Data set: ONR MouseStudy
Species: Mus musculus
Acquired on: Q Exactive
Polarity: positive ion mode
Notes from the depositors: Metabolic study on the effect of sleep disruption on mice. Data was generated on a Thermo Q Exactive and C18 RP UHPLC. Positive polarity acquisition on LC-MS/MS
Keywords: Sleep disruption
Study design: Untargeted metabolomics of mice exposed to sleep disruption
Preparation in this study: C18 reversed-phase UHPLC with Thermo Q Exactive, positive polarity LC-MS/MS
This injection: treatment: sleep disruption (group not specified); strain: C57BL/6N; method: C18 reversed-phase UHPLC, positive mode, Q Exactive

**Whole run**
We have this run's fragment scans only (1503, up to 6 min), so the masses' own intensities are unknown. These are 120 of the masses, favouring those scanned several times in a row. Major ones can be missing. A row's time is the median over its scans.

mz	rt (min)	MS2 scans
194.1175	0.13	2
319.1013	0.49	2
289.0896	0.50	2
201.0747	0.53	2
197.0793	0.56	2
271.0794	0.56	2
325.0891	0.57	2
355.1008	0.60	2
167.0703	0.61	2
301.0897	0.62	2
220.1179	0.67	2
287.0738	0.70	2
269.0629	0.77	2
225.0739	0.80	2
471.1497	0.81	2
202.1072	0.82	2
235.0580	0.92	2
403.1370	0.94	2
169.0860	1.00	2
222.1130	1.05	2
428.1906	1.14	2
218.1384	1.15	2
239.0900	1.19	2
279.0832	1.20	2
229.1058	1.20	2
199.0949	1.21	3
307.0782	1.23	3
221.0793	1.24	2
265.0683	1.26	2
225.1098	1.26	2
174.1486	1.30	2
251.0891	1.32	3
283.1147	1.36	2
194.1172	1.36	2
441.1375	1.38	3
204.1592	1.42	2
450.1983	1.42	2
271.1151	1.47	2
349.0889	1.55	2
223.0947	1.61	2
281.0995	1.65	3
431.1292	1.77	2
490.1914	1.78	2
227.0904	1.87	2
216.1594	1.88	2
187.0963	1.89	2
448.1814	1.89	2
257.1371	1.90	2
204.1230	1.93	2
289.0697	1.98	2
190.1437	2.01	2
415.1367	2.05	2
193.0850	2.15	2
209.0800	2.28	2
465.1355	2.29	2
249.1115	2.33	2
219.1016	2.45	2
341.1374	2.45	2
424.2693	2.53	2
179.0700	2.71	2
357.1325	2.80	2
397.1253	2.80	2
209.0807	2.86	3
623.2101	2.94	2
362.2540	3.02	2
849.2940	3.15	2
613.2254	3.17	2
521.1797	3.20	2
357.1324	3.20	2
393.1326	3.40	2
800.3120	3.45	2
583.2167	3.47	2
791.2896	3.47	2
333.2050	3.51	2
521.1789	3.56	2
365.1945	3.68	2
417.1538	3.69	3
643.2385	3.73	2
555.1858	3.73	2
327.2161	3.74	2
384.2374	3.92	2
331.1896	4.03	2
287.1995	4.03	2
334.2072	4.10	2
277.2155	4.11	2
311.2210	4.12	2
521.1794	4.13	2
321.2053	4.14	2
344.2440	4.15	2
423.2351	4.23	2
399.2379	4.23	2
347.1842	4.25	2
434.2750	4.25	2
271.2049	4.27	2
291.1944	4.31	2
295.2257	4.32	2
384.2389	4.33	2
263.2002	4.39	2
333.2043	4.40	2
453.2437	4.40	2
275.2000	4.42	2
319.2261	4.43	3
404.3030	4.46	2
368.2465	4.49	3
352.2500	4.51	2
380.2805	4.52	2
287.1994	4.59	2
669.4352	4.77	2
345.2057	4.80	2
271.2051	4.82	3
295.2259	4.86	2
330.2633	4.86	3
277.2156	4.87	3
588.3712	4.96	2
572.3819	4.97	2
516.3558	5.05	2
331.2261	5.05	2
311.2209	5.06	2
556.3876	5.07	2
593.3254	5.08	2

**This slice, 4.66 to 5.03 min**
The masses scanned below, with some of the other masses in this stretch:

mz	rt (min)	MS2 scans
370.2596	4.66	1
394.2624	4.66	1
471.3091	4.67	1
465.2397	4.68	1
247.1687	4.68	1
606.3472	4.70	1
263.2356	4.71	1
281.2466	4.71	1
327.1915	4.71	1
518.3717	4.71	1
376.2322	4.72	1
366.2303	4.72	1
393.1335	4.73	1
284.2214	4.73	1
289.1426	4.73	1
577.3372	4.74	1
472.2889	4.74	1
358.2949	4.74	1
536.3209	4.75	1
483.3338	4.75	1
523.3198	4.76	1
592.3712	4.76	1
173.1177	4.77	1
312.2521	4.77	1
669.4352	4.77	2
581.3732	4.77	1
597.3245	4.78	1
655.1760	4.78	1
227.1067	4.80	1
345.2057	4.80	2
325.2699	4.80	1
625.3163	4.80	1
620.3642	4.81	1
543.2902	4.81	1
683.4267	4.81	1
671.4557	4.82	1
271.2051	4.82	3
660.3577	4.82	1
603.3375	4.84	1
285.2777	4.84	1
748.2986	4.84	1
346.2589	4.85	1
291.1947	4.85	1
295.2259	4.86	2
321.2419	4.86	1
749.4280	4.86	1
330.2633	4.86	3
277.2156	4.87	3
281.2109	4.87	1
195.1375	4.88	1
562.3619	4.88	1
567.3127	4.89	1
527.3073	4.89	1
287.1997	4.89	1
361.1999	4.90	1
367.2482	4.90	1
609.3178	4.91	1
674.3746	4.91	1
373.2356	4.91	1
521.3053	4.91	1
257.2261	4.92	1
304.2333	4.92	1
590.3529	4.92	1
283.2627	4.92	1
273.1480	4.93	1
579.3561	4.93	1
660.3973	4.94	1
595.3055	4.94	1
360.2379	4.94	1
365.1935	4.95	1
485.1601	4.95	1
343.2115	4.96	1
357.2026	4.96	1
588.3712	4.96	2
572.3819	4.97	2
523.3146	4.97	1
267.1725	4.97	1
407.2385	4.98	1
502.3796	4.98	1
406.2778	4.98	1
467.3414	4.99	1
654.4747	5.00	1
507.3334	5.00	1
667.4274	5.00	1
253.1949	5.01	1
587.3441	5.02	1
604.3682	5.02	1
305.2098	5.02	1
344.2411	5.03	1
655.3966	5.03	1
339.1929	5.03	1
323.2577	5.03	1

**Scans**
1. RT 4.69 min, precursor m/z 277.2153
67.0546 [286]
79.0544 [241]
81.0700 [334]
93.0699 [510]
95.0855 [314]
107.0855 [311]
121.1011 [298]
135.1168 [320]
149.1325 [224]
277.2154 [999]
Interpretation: Ion formula C18H29O2+; adduct and structure open. (p = 1.00).
Fragment ions:
- 67.0546 = C5H7+
- 79.0544 = C6H7+ (loss of C12H22O2)
- 81.0700 = C6H9+ (loss of C12H20O2)
- 93.0699 = C7H9+ (loss of C11H20O2)
- 95.0855 = C7H11+ (loss of C11H18O2)
- 107.0855 = C8H11+ (loss of C10H18O2)
- 121.1011 = C9H13+ (loss of C9H16O2)
- 135.1168 = C10H15+ (loss of C8H14O2)
- 149.1325 = C11H17+ (loss of C7H12O2)
- 277.2154 = C18H29O2+ precursor

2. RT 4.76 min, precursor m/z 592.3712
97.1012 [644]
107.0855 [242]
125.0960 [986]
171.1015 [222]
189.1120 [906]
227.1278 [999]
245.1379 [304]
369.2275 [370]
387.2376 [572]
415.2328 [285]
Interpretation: Ion C29H54NO11+, likely [M+NH4]+ of C29H50O11; structure open. (p = 1.00).
Fragment ions:
- 97.1012 = C7H13+
- 107.0855 = C8H11+
- 125.0960 = C8H13O+
- 171.1015 = C9H15O3+
- 189.1120 = C9H17O4+
- 227.1278 = C12H19O4+
- 245.1379 = C12H21O5+
- 369.2275 = C20H33O6+
- 387.2376 = C20H35O7+
- 415.2328 = C21H35O8+ (loss of C8H19NO3)

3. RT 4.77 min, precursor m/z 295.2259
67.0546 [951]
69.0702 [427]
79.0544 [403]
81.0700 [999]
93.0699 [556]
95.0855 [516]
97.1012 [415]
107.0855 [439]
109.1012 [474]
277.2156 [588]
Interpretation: Ion formula C18H31O3+; adduct and structure open. (p = 1.00).
Fragment ions:
- 67.0546 = C5H7+
- 69.0702 = C5H9+
- 79.0544 = C6H7+
- 81.0700 = C6H9+
- 93.0699 = C7H9+
- 95.0855 = C7H11+
- 97.1012 = C7H13+ (loss of C11H18O3)
- 107.0855 = C8H11+ (loss of C10H20O3)
- 109.1012 = C8H13+ (loss of C10H18O3)
- 277.2156 = C18H29O2+ (loss of H2O)

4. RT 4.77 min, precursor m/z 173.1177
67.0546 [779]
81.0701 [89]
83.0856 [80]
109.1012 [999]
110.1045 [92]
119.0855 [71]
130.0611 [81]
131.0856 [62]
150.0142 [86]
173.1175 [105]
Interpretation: Ion C9H17O3+, likely [M+H]+ of C9H16O3; structure open. (p = 0.96).
Fragment ions:
- 67.0546 = C5H7+ (loss of C4H10O3)
- 81.0701 = C6H9+ (loss of C3H8O3)
- 83.0856 = C6H11+ (loss of C3H6O3)
- 109.1012 = C8H13+ (loss of CH2O2 + H2O)
- 119.0855 = C9H11+ (loss of 3 H2O)
- 173.1175 = C9H17O3+ precursor

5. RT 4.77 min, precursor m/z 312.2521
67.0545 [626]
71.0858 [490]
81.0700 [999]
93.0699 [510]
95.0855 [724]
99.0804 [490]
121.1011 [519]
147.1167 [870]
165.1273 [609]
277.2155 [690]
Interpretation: Ion formula C18H34NO3+; adduct and structure open. (p = 1.00).
Fragment ions:
- 67.0545 = C5H7+
- 71.0858 = C5H11+
- 81.0700 = C6H9+
- 93.0699 = C7H9+
- 95.0855 = C7H11+
- 99.0804 = C6H11O+
- 121.1011 = C9H13+ (loss of C9H21NO3)
- 147.1167 = C11H15+
- 165.1273 = C11H17O+ (loss of C7H17NO2)
- 277.2155 = C18H29O2+ (loss of H2O + NH3)

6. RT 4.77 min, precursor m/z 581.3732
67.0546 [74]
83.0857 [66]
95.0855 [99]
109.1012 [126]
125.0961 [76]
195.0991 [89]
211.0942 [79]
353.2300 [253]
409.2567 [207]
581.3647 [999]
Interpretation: Fragments with one fitting formula: 109.1012 C8H13+, 95.0855 C7H11+, 83.0857 C6H11+, 67.0546 C5H7+. No formula scored well. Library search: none.

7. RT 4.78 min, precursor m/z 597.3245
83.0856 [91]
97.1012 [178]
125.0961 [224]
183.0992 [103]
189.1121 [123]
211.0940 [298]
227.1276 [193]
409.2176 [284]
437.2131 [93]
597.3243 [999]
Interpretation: Appears at about the same time as scan 2, and the two masses fit one molecule, C29H50O11, as [M+NH4]+ there and [M+Na]+ here. The ion is then C29H50NaO11+.
Fragment ions:
- 83.0856 = C6H11+
- 97.1012 = C7H13+
- 125.0961 = C8H13O+
- 183.0992 = C8H16NaO3+
- 189.1121 = C9H17O4+
- 211.0940 = C9H16NaO4+
- 227.1276 = C12H19O4+
- 409.2176 = C20H34NaO7+ (loss of C9H16O4)
- 437.2131 = C21H34NaO8+ (loss of C8H16O3)
- 597.3243 = C29H50NaO11+ precursor

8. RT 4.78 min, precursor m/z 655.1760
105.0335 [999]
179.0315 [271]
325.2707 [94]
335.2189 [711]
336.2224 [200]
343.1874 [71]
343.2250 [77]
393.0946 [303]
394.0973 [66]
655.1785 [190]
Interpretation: Ion C34H32NaO12+, likely [M+Na]+ of C34H32O12; structure open. A better scan would help confirm this. (p = 0.74).
Fragment ions:
- 105.0335 = C7H5O+
- 179.0315 = C7H8NaO4+
- 655.1785 = C34H32NaO12+ precursor

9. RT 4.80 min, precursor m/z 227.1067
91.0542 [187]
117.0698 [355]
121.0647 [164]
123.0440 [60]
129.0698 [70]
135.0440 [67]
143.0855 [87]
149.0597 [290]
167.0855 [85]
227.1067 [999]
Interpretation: Tentatively Pinosylvin methyl ether, COc1cc(O)cc(C=Cc2ccccc2)c1 (C15H14O2, [M+H]+). (p = 0.65). Likely class: Stilbenes.
Candidates for C15H14O2 [M+H]+, with the chance of each:
- 0.65 Pinosylvin methyl ether, COc1cc(O)cc(C=Cc2ccccc2)c1
- 0.04 C=C1C(OC)=CC(=O)C1C=Cc1ccccc1
- 0.03 5-methoxy-2-[(E)-2-phenylethenyl]phenol, COc1ccc(C=Cc2ccccc2)c(O)c1
- 0.28 none of these
Fragment ions:
- 91.0542 = C7H7+ (loss of C8H8O2)
- 117.0698 = C9H9+ (loss of C6H6O2)
- 121.0647 = C8H9O+ (loss of C7H6O)
- 123.0440 = C7H7O2+ (loss of C8H8)
- 129.0698 = C10H9+ (loss of C5H6O2)
- 135.0440 = C8H7O2+ (loss of C7H8)
- 143.0855 = C11H11+ (loss of C4H4O2)
- 149.0597 = C9H9O2+ (loss of C6H6)
- 167.0855 = C13H11+ (loss of C2H4O2)
- 227.1067 = C15H15O2+ precursor

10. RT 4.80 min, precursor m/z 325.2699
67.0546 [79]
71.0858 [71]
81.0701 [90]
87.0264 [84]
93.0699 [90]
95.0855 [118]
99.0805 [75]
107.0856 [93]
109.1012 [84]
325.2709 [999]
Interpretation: Ion C18H38NaO3+, likely [M+Na]+ of C18H38O3; structure open. Another ion of the same compound would help confirm this. (p = 0.72).
Fragment ions:
- 67.0546 = C5H7+
- 71.0858 = C5H11+
- 81.0701 = C6H9+
- 93.0699 = C7H9+
- 95.0855 = C7H11+
- 99.0805 = C6H11O+
- 107.0856 = C8H11+
- 109.1012 = C8H13+
- 325.2709 = C18H38NaO3+ precursor

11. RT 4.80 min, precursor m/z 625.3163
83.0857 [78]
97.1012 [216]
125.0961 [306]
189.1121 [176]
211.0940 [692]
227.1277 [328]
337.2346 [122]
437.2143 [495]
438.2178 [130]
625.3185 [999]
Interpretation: Best ion formula, uncertain: C30H50NaO12+.
Fragment ions:
- 83.0857 = C6H11+
- 97.1012 = C7H13+
- 125.0961 = C8H13O+
- 189.1121 = C9H17O4+
- 211.0940 = C9H16NaO4+
- 227.1277 = C12H19O4+
- 337.2346 = C18H34NaO4+
- 625.3185 = C30H50NaO12+ precursor

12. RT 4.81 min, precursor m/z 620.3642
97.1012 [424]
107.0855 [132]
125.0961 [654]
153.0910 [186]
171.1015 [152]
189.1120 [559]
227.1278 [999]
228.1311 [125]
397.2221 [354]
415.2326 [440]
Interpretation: Best ion formula, uncertain: C30H54NO12+.
Fragment ions:
- 97.1012 = C7H13+
- 107.0855 = C8H11+
- 125.0961 = C8H13O+
- 153.0910 = C9H13O2+
- 171.1015 = C9H15O3+
- 189.1120 = C9H17O4+
- 227.1278 = C12H19O4+
- 397.2221 = C21H33O7+
- 415.2326 = C21H35O8+

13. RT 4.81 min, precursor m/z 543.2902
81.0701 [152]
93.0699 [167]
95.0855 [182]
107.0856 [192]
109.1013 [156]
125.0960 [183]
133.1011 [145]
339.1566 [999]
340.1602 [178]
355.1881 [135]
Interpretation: Ranked ion formulas (unconfirmed): C26H43N2O10+ 0.60. Assuming C26H43N2O10+: fragments: 355.1881 C17H27N2O6+, 339.1566 C16H23N2O6+, 133.1011 C10H13+, 125.0960 C8H13O+, 109.1013 C8H13+, 107.0856 C8H11+, 95.0855 C7H11+, 93.0699 C7H9+, 81.0701 C6H9+. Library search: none.

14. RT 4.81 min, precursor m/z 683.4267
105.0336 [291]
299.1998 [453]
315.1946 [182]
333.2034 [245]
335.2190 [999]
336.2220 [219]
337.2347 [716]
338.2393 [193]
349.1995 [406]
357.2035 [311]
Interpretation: No formula scored well. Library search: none.

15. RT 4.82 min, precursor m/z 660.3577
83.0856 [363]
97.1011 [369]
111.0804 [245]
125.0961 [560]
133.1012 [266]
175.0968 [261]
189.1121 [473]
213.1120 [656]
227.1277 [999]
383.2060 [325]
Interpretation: Best ion formula, uncertain: C32H54NO13+. This spectrum alone may not be enough to confirm it. (p = 0.52).
Fragment ions:
- 83.0856 = C6H11+
- 97.1011 = C7H13+
- 111.0804 = C7H11O+
- 125.0961 = C8H13O+
- 133.1012 = C10H13+
- 175.0968 = C8H15O4+
- 189.1121 = C9H17O4+
- 213.1120 = C11H17O4+
- 227.1277 = C12H19O4+
- 383.2060 = C20H31O7+

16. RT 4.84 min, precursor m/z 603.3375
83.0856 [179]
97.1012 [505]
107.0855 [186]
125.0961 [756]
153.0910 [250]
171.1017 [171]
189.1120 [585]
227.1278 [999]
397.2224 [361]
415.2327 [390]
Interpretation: Best ion formula, uncertain: C30H51O12+.
Fragment ions:
- 83.0856 = C6H11+
- 97.1012 = C7H13+
- 107.0855 = C8H11+
- 125.0961 = C8H13O+
- 153.0910 = C9H13O2+
- 171.1017 = C9H15O3+
- 189.1120 = C9H17O4+
- 227.1278 = C12H19O4+
- 397.2224 = C21H33O7+
- 415.2327 = C21H35O8+ (loss of C9H16O4)

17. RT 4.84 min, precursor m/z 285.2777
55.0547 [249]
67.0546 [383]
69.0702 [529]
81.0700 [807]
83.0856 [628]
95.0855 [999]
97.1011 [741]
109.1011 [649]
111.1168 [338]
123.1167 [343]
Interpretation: Ion formula C18H37O2+; adduct and structure open. (p = 1.00). Likely class: Fatty Acyls.
Fragment ions:
- 55.0547 = C4H7+
- 67.0546 = C5H7+
- 69.0702 = C5H9+
- 81.0700 = C6H9+
- 83.0856 = C6H11+
- 95.0855 = C7H11+
- 97.1011 = C7H13+ (loss of C11H24O2)
- 109.1011 = C8H13+
- 111.1168 = C8H15+ (loss of C10H22O2)
- 123.1167 = C9H15+

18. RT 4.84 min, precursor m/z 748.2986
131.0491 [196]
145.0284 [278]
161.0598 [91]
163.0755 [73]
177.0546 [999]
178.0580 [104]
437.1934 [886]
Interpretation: Ion C40H46NO13+, likely [M+NH4]+ of C40H42O13; structure open. (p = 0.92).
Candidates for C40H42O13 [M+NH4]+, with the chance of each:
- 0.49 Erythro-carolignan E, COc1cc(C=CC(=O)OCCCc2ccc(OC(COC(=O)C=Cc3ccc(O)c(OC)c3)C(O)c3ccc(O)c(OC)c3)c(OC)c2)ccc1O
- 0.04 COc1ccc(C(O)C(COC(=O)C=Cc2ccc(O)c(OC)c2)Oc2ccc(CCCOC(=O)C=Cc3ccc(O)c(OC)c3)cc2OC)cc1O
- 0.47 none of these
Fragment ions:
- 131.0491 = C9H7O+
- 145.0284 = C9H5O2+
- 161.0598 = C10H9O2+
- 163.0755 = C10H11O2+
- 177.0546 = C10H9O3+
- 437.1934 = C26H29O6+

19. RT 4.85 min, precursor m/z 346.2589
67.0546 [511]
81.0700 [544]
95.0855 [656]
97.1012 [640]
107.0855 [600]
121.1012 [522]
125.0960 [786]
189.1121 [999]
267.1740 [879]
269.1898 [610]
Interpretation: Ion formula C18H36NO5+; adduct and structure open. (p = 0.91).
Fragment ions:
- 67.0546 = C5H7+
- 81.0700 = C6H9+
- 95.0855 = C7H11+
- 97.1012 = C7H13+
- 107.0855 = C8H11+
- 121.1012 = C9H13+
- 125.0960 = C8H13O+
- 189.1121 = C9H17O4+ (loss of C9H19NO)

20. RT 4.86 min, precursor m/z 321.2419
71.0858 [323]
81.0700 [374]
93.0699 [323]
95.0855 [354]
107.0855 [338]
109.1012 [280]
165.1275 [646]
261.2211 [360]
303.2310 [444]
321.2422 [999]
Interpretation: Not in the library, but it fragments like FA 20:3 offset by +13.9793 = +O -H2. Formula C20H32O3, [M+H]+. The link is tentative.
Fragment ions:
- 71.0858 = C5H11+
- 81.0700 = C6H9+
- 93.0699 = C7H9+
- 95.0855 = C7H11+
- 107.0855 = C8H11+
- 109.1012 = C8H13+
- 165.1275 = C11H17O+ (loss of C9H16O2)
- 261.2211 = C18H29O+ (loss of C2H4O2)
- 303.2310 = C20H31O2+ (loss of H2O)
- 321.2422 = C20H33O3+ precursor

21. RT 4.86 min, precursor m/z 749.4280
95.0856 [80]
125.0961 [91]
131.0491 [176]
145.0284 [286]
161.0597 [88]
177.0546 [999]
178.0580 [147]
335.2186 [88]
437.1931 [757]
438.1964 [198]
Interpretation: Fragments with one fitting formula: 95.0856 C7H11+. No formula scored well. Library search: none.

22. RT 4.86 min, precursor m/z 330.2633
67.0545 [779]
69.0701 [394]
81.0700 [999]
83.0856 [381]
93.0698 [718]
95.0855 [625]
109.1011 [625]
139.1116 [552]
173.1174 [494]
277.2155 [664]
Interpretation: Ion C18H36NO4+, likely [M+NH4]+ of C18H32O4; structure open. (p = 0.99).
Fragment ions:
- 67.0545 = C5H7+
- 69.0701 = C5H9+
- 81.0700 = C6H9+
- 83.0856 = C6H11+
- 93.0698 = C7H9+
- 95.0855 = C7H11+
- 109.1011 = C8H13+
- 139.1116 = C9H15O+ (loss of C9H21NO3)
- 173.1174 = C9H17O3+ (loss of C9H19NO)
- 277.2155 = C18H29O2+ (loss of 2 H2O + NH3)

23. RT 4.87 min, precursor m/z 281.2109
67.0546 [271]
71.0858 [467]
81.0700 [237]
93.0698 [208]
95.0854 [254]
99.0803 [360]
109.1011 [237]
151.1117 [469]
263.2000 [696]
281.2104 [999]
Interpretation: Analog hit: FA 18:1;O2 | [M+H-H2O]+ | delta -16.0313 | -CH4. Ion formula C17H29O3+. The scaffold is a hypothesis.
Fragment ions:
- 67.0546 = C5H7+
- 71.0858 = C5H11+
- 81.0700 = C6H9+
- 93.0698 = C7H9+ (loss of C10H20O3)
- 95.0854 = C7H11+ (loss of C10H18O3)
- 99.0803 = C6H11O+ (loss of C11H18O2)
- 109.1011 = C8H13+ (loss of C9H16O3)
- 151.1117 = C10H15O+ (loss of C7H14O2)
- 263.2000 = C17H27O2+ (loss of H2O)
- 281.2104 = C17H29O3+ precursor

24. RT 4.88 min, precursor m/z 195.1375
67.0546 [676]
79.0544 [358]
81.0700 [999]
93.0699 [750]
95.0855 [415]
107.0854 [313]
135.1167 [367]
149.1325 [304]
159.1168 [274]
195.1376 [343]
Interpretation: Ion formula C12H19O2+; adduct and structure open. (p = 1.00).
Fragment ions:
- 67.0546 = C5H7+ (loss of C7H12O2)
- 79.0544 = C6H7+ (loss of C6H12O2)
- 81.0700 = C6H9+ (loss of C6H10O2)
- 93.0699 = C7H9+ (loss of C5H10O2)
- 95.0855 = C7H11+ (loss of C5H8O2)
- 107.0854 = C8H11+ (loss of C4H8O2)
- 135.1167 = C10H15+ (loss of C2H4O2)
- 149.1325 = C11H17+ (loss of CH2O2)
- 159.1168 = C12H15+ (loss of 2 H2O)
- 195.1376 = C12H19O2+ precursor

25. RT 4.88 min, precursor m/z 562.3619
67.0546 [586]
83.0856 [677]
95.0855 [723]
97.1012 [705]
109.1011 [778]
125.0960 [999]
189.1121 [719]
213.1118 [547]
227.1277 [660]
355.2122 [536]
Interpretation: Best ion formula, uncertain: C28H52NO10+.
Fragment ions:
- 67.0546 = C5H7+
- 83.0856 = C6H11+
- 95.0855 = C7H11+
- 97.1012 = C7H13+
- 109.1011 = C8H13+
- 125.0960 = C8H13O+
- 189.1121 = C9H17O4+
- 213.1118 = C11H17O4+
- 227.1277 = C12H19O4+
- 355.2122 = C19H31O6+

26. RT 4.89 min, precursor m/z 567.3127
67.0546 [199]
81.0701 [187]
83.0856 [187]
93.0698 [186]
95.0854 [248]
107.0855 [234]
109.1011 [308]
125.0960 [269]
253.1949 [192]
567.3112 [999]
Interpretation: Fragments with one fitting formula: 109.1011 C8H13+, 107.0855 C8H11+, 95.0854 C7H11+, 93.0698 C7H9+, 83.0856 C6H11+, 81.0701 C6H9+, 67.0546 C5H7+. Ranked ion formulas (unconfirmed): C28H48NaO10+ 0.14. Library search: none.

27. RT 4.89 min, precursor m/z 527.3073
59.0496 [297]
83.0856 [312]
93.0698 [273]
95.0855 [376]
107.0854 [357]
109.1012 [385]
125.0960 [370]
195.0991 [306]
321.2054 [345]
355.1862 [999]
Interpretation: Fragments with one fitting formula: 109.1012 C8H13+, 107.0854 C8H11+, 95.0855 C7H11+, 93.0698 C7H9+, 83.0856 C6H11+, 59.0496 C3H7O+. No formula scored well. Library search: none.

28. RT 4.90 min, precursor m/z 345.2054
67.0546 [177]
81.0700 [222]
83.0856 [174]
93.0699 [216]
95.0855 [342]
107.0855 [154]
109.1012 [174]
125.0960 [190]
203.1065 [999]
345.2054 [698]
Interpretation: Ion formula C21H29O4+; adduct and structure open. (p = 1.00). Likely class: Prenol lipids.
Fragment ions:
- 67.0546 = C5H7+
- 81.0700 = C6H9+
- 83.0856 = C6H11+
- 93.0699 = C7H9+
- 95.0855 = C7H11+
- 107.0855 = C8H11+
- 109.1012 = C8H13+
- 125.0960 = C8H13O+
- 203.1065 = C13H15O2+ (loss of C8H14O2)
- 345.2054 = C21H29O4+ precursor

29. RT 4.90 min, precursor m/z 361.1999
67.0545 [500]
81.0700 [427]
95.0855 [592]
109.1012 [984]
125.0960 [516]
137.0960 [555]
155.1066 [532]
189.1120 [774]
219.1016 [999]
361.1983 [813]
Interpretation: Ranked ion formulas (unconfirmed): C21H29O5+ 0.72. Assuming C21H29O5+: fragments: 219.1016 C13H15O3+, 189.1120 C9H17O4+, 155.1066 C9H15O2+, 137.0960 C9H13O+, 125.0960 C8H13O+, 109.1012 C8H13+, 95.0855 C7H11+, 81.0700 C6H9+, 67.0545 C5H7+. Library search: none.

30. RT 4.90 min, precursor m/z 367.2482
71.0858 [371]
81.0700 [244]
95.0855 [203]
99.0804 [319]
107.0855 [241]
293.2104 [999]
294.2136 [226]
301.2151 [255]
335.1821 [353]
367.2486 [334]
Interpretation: Ion formula C21H35O5+; adduct and structure open. (p = 0.96).
Fragment ions:
- 71.0858 = C5H11+
- 81.0700 = C6H9+
- 95.0855 = C7H11+
- 99.0804 = C6H11O+
- 107.0855 = C8H11+
- 293.2104 = C18H29O3+ (loss of C3H6O2)
- 301.2151 = C20H29O2+
- 367.2486 = C21H35O5+ precursor

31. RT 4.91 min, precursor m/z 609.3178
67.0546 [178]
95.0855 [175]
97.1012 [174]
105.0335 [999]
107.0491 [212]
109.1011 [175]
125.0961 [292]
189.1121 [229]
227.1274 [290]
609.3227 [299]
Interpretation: Fragments with one fitting formula: 109.1011 C8H13+, 97.1012 C7H13+, 95.0855 C7H11+, 67.0546 C5H7+. Ranked ion formulas (unconfirmed): C32H50O9P+ 0.26. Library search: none.

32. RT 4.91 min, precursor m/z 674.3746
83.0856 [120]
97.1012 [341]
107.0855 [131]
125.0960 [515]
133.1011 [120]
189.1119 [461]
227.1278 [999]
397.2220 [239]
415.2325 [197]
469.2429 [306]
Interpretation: Fragments with one fitting formula: 133.1011 C10H13+, 107.0855 C8H11+, 97.1012 C7H13+, 83.0856 C6H11+. Ranked ion formulas (unconfirmed): C33H56NO13+ 0.25. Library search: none.

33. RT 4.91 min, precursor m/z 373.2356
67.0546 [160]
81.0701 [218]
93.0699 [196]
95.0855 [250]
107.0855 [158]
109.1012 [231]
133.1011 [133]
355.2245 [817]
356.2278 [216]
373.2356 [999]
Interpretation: Ion formula C21H34NaO4+; adduct and structure open. A better scan would help confirm this. (p = 0.92).
Fragment ions:
- 67.0546 = C5H7+
- 81.0701 = C6H9+
- 93.0699 = C7H9+
- 95.0855 = C7H11+
- 107.0855 = C8H11+
- 109.1012 = C8H13+
- 133.1011 = C10H13+
- 355.2245 = C21H32NaO3+ (loss of H2O)
- 373.2356 = C21H34NaO4+ precursor

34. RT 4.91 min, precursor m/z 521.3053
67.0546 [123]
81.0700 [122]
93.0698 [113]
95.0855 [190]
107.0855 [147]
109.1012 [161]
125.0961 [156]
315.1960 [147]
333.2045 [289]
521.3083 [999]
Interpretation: Fragments with one fitting formula: 109.1012 C8H13+, 107.0855 C8H11+, 95.0855 C7H11+, 93.0698 C7H9+, 81.0700 C6H9+, 67.0546 C5H7+. No formula scored well. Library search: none.

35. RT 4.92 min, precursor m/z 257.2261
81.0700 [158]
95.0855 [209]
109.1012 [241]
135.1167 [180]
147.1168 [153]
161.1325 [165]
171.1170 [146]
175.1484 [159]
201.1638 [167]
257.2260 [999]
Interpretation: Ion formula C19H29+; adduct and structure open. (p = 1.00).
Candidates, with the chance of each:
- 0.16 Androstane-3,17-diol, CC12CCC3C(CCC4CC(O)CCC43C)C1CCC2O as [M+H-2H2O]+
- 0.09 CC12CCCC1C1CC=C3CC(O)CCC3(C)C1CC2 as [M+H-H2O]+
- 0.09 CC12CCCC=C1CCC1C2CCC2(C)C(O)CCC12 as [M+H-H2O]+
- 0.66 none of these
Fragment ions:
- 81.0700 = C6H9+ (loss of C13H20)
- 95.0855 = C7H11+ (loss of C12H18)
- 109.1012 = C8H13+ (loss of C11H16)
- 135.1167 = C10H15+ (loss of C9H14)
- 147.1168 = C11H15+ (loss of C8H14)
- 161.1325 = C12H17+ (loss of C7H12)
- 171.1170 = C13H15+ (loss of C6H14)
- 175.1484 = C13H19+ (loss of C6H10)
- 201.1638 = C15H21+ (loss of C4H8)
- 257.2260 = C19H29+ precursor

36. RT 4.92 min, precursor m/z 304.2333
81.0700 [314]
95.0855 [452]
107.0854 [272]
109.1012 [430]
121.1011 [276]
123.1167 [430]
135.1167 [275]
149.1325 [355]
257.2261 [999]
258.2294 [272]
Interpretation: Fragments with one fitting formula: 95.0855 C7H11+, 81.0700 C6H9+. No formula scored well. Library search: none.

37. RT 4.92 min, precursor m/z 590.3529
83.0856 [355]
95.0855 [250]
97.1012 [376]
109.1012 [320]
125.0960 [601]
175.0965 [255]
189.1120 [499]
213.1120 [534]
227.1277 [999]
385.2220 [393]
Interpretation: Fragments with one fitting formula: 109.1012 C8H13+, 97.1012 C7H13+, 95.0855 C7H11+, 83.0856 C6H11+. Ranked ion formulas (unconfirmed): C29H52NO11+ 0.28. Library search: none.

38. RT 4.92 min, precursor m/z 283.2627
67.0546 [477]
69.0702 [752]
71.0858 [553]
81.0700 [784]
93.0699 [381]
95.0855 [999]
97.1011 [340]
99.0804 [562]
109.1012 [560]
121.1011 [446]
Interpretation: Ion C18H35O2+, likely [M+H]+ of C18H34O2; structure open. (p = 0.81).
Fragment ions:
- 67.0546 = C5H7+
- 69.0702 = C5H9+
- 71.0858 = C5H11+
- 81.0700 = C6H9+
- 93.0699 = C7H9+
- 95.0855 = C7H11+ (loss of C11H24O2)
- 97.1011 = C7H13+ (loss of C11H22O2)
- 99.0804 = C6H11O+ (loss of C12H24O)
- 109.1012 = C8H13+ (loss of C10H22O2)
- 121.1011 = C9H13+

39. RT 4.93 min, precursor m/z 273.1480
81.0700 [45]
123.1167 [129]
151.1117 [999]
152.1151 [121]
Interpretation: Ion C17H21O3+, likely [M+H]+ of C17H20O3; structure open. (p = 0.93).
Candidates for C17H20O3 [M+H]+, with the chance of each:
- 0.07 (4,7,7-trimethyl-5-oxo-2-bicyclo[2.2.1]heptanyl) benzoate, CC12CC(OC(=O)c3ccccc3)C(CC1=O)C2(C)C
- 0.06 CC12CCC(C(OC(=O)c3ccccc3)C1=O)C2(C)C (in silico)
- 0.05 CC12CCC(CC1=O)C2(C)COC(=O)c1ccccc1
- 0.05 CC1(C)C2CCC1(COC(=O)c1ccccc1)C(=O)C2
- 0.77 none of these
Fragment ions:
- 81.0700 = C6H9+ (loss of C11H12O3)
- 123.1167 = C9H15+ (loss of C8H6O3)
- 151.1117 = C10H15O+ (loss of C7H6O2)

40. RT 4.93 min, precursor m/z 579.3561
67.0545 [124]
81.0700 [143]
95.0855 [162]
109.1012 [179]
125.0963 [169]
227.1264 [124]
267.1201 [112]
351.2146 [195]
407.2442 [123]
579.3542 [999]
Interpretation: Fragments with one fitting formula: 109.1012 C8H13+, 95.0855 C7H11+, 81.0700 C6H9+, 67.0545 C5H7+. No formula scored well. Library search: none.

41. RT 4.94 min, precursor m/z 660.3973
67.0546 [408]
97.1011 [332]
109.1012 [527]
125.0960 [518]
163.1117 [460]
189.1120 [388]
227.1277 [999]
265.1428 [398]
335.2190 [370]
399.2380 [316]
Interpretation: Best ion formula, uncertain: C33H58NO12+. (p = 0.56).
Fragment ions:
- 67.0546 = C5H7+
- 97.1011 = C7H13+
- 109.1012 = C8H13+
- 125.0960 = C8H13O+
- 163.1117 = C11H15O+
- 189.1120 = C9H17O4+
- 227.1277 = C12H19O4+
- 265.1428 = C15H21O4+
- 399.2380 = C21H35O7+

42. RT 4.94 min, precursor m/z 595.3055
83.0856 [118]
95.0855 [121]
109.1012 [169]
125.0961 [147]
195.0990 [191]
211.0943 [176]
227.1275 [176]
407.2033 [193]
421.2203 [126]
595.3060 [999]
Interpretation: Fragments with one fitting formula: 109.1012 C8H13+, 95.0855 C7H11+, 83.0856 C6H11+. Ranked ion formulas (unconfirmed): C29H48NaO11+ 0.10. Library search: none.

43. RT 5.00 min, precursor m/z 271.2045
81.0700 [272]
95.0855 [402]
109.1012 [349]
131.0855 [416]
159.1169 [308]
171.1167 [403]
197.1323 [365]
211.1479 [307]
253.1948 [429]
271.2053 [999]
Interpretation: Ion formula C19H27O+; adduct and structure open. (p = 1.00). Likely class: Prenol lipids.
Fragment ions:
- 81.0700 = C6H9+ (loss of C13H18O)
- 95.0855 = C7H11+ (loss of C12H16O)
- 109.1012 = C8H13+ (loss of C11H14O)
- 131.0855 = C10H11+ (loss of C9H16O)
- 159.1169 = C12H15+ (loss of C7H12O)
- 171.1167 = C13H15+ (loss of C6H12O)
- 197.1323 = C15H17+ (loss of C4H10O)
- 211.1479 = C16H19+ (loss of C3H8O)
- 253.1948 = C19H25+ (loss of H2O)
- 271.2053 = C19H27O+ precursor

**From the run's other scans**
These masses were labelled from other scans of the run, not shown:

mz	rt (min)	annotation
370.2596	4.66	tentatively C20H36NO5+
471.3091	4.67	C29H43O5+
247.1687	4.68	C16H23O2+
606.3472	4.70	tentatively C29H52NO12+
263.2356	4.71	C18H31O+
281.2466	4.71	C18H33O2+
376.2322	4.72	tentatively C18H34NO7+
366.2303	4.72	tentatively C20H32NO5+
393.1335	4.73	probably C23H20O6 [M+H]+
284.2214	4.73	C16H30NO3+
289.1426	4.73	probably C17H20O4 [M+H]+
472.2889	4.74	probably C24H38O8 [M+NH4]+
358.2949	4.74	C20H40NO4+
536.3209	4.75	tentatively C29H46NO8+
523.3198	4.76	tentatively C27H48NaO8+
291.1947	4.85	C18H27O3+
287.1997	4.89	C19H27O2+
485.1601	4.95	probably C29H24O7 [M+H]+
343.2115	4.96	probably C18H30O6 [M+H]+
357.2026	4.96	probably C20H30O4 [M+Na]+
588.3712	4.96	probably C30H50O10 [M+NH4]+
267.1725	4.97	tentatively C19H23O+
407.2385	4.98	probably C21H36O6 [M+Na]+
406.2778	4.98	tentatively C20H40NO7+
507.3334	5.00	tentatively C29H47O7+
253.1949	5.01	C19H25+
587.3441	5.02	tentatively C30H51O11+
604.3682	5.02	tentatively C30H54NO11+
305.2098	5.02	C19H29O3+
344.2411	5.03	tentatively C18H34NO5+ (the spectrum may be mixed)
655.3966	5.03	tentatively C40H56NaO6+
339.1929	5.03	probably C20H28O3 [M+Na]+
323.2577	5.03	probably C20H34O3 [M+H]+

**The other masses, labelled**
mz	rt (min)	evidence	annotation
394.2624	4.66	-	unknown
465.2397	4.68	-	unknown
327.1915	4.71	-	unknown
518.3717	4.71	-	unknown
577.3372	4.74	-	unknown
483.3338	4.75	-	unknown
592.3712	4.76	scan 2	probably C29H50O11 [M+NH4]+
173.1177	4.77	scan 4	probably C9H16O3 [M+H]+
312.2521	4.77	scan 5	C18H34NO3+
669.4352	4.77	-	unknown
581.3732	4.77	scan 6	unknown
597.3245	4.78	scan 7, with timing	probably [M+Na]+ of the molecule that gives 592.3712 (C29H50O11)
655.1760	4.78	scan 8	probably C34H32O12 [M+Na]+
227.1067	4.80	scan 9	tentatively Pinosylvin methyl ether, C15H14O2 [M+H]+
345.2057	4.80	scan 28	C21H29O4+
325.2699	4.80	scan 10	probably C18H38O3 [M+Na]+
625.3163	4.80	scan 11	tentatively C30H50NaO12+
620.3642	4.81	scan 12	tentatively C30H54NO12+
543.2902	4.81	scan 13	unknown
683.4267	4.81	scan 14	unknown
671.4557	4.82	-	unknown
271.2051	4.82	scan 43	C19H27O+
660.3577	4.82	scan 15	tentatively C32H54NO13+
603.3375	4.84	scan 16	tentatively C30H51O12+
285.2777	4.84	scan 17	C18H37O2+
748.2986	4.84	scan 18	probably C40H42O13 [M+NH4]+
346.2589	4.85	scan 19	C18H36NO5+
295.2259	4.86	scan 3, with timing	probably [M+H-H2O]+ of the molecule that gives 330.2633 (C18H32O4)
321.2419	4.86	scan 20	probably C20H32O3 [M+H]+
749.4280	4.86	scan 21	unknown
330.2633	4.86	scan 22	probably C18H32O4 [M+NH4]+
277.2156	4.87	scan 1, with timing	probably [M+H-2H2O]+ of the molecule that gives 330.2633 (C18H32O4)
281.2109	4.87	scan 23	C17H29O3+
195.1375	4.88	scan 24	C12H19O2+
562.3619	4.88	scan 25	tentatively C28H52NO10+
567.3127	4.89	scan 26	unknown
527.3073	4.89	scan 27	unknown
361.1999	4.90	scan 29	unknown
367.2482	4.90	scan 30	C21H35O5+
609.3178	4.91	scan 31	unknown
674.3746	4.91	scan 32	unknown
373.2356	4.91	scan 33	probably C21H34NaO4+
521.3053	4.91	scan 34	unknown
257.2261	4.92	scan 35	C19H29+
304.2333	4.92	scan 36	unknown
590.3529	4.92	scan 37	unknown
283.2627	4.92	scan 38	probably C18H34O2 [M+H]+
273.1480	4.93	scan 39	probably C17H20O3 [M+H]+
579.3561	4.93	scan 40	unknown
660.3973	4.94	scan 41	tentatively C33H58NO12+
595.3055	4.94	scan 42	unknown
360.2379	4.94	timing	probably [M+NH4]+ of the molecule that gives 343.2115 (C18H30O6)
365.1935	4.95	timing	probably [M+Na]+ of the molecule that gives 343.2115 (C18H30O6)
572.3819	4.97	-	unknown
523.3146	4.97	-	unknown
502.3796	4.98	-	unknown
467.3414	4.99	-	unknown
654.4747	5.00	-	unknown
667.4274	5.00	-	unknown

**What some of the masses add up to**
- At 4.76 min, 2 masses probably come from one molecule, C29H50O11: 592.3712 [M+NH4]+ and 597.3245 [M+Na]+.
- At 4.86 min, 3 masses probably come from one molecule, C18H32O4: 330.2633 [M+NH4]+, 295.2259 [M+H-H2O]+ and 277.2156 [M+H-2H2O]+.
- At 4.96 min, 3 masses probably come from one molecule, C18H30O6: 343.2115 [M+H]+, 365.1935 [M+Na]+ and 360.2379 [M+NH4]+.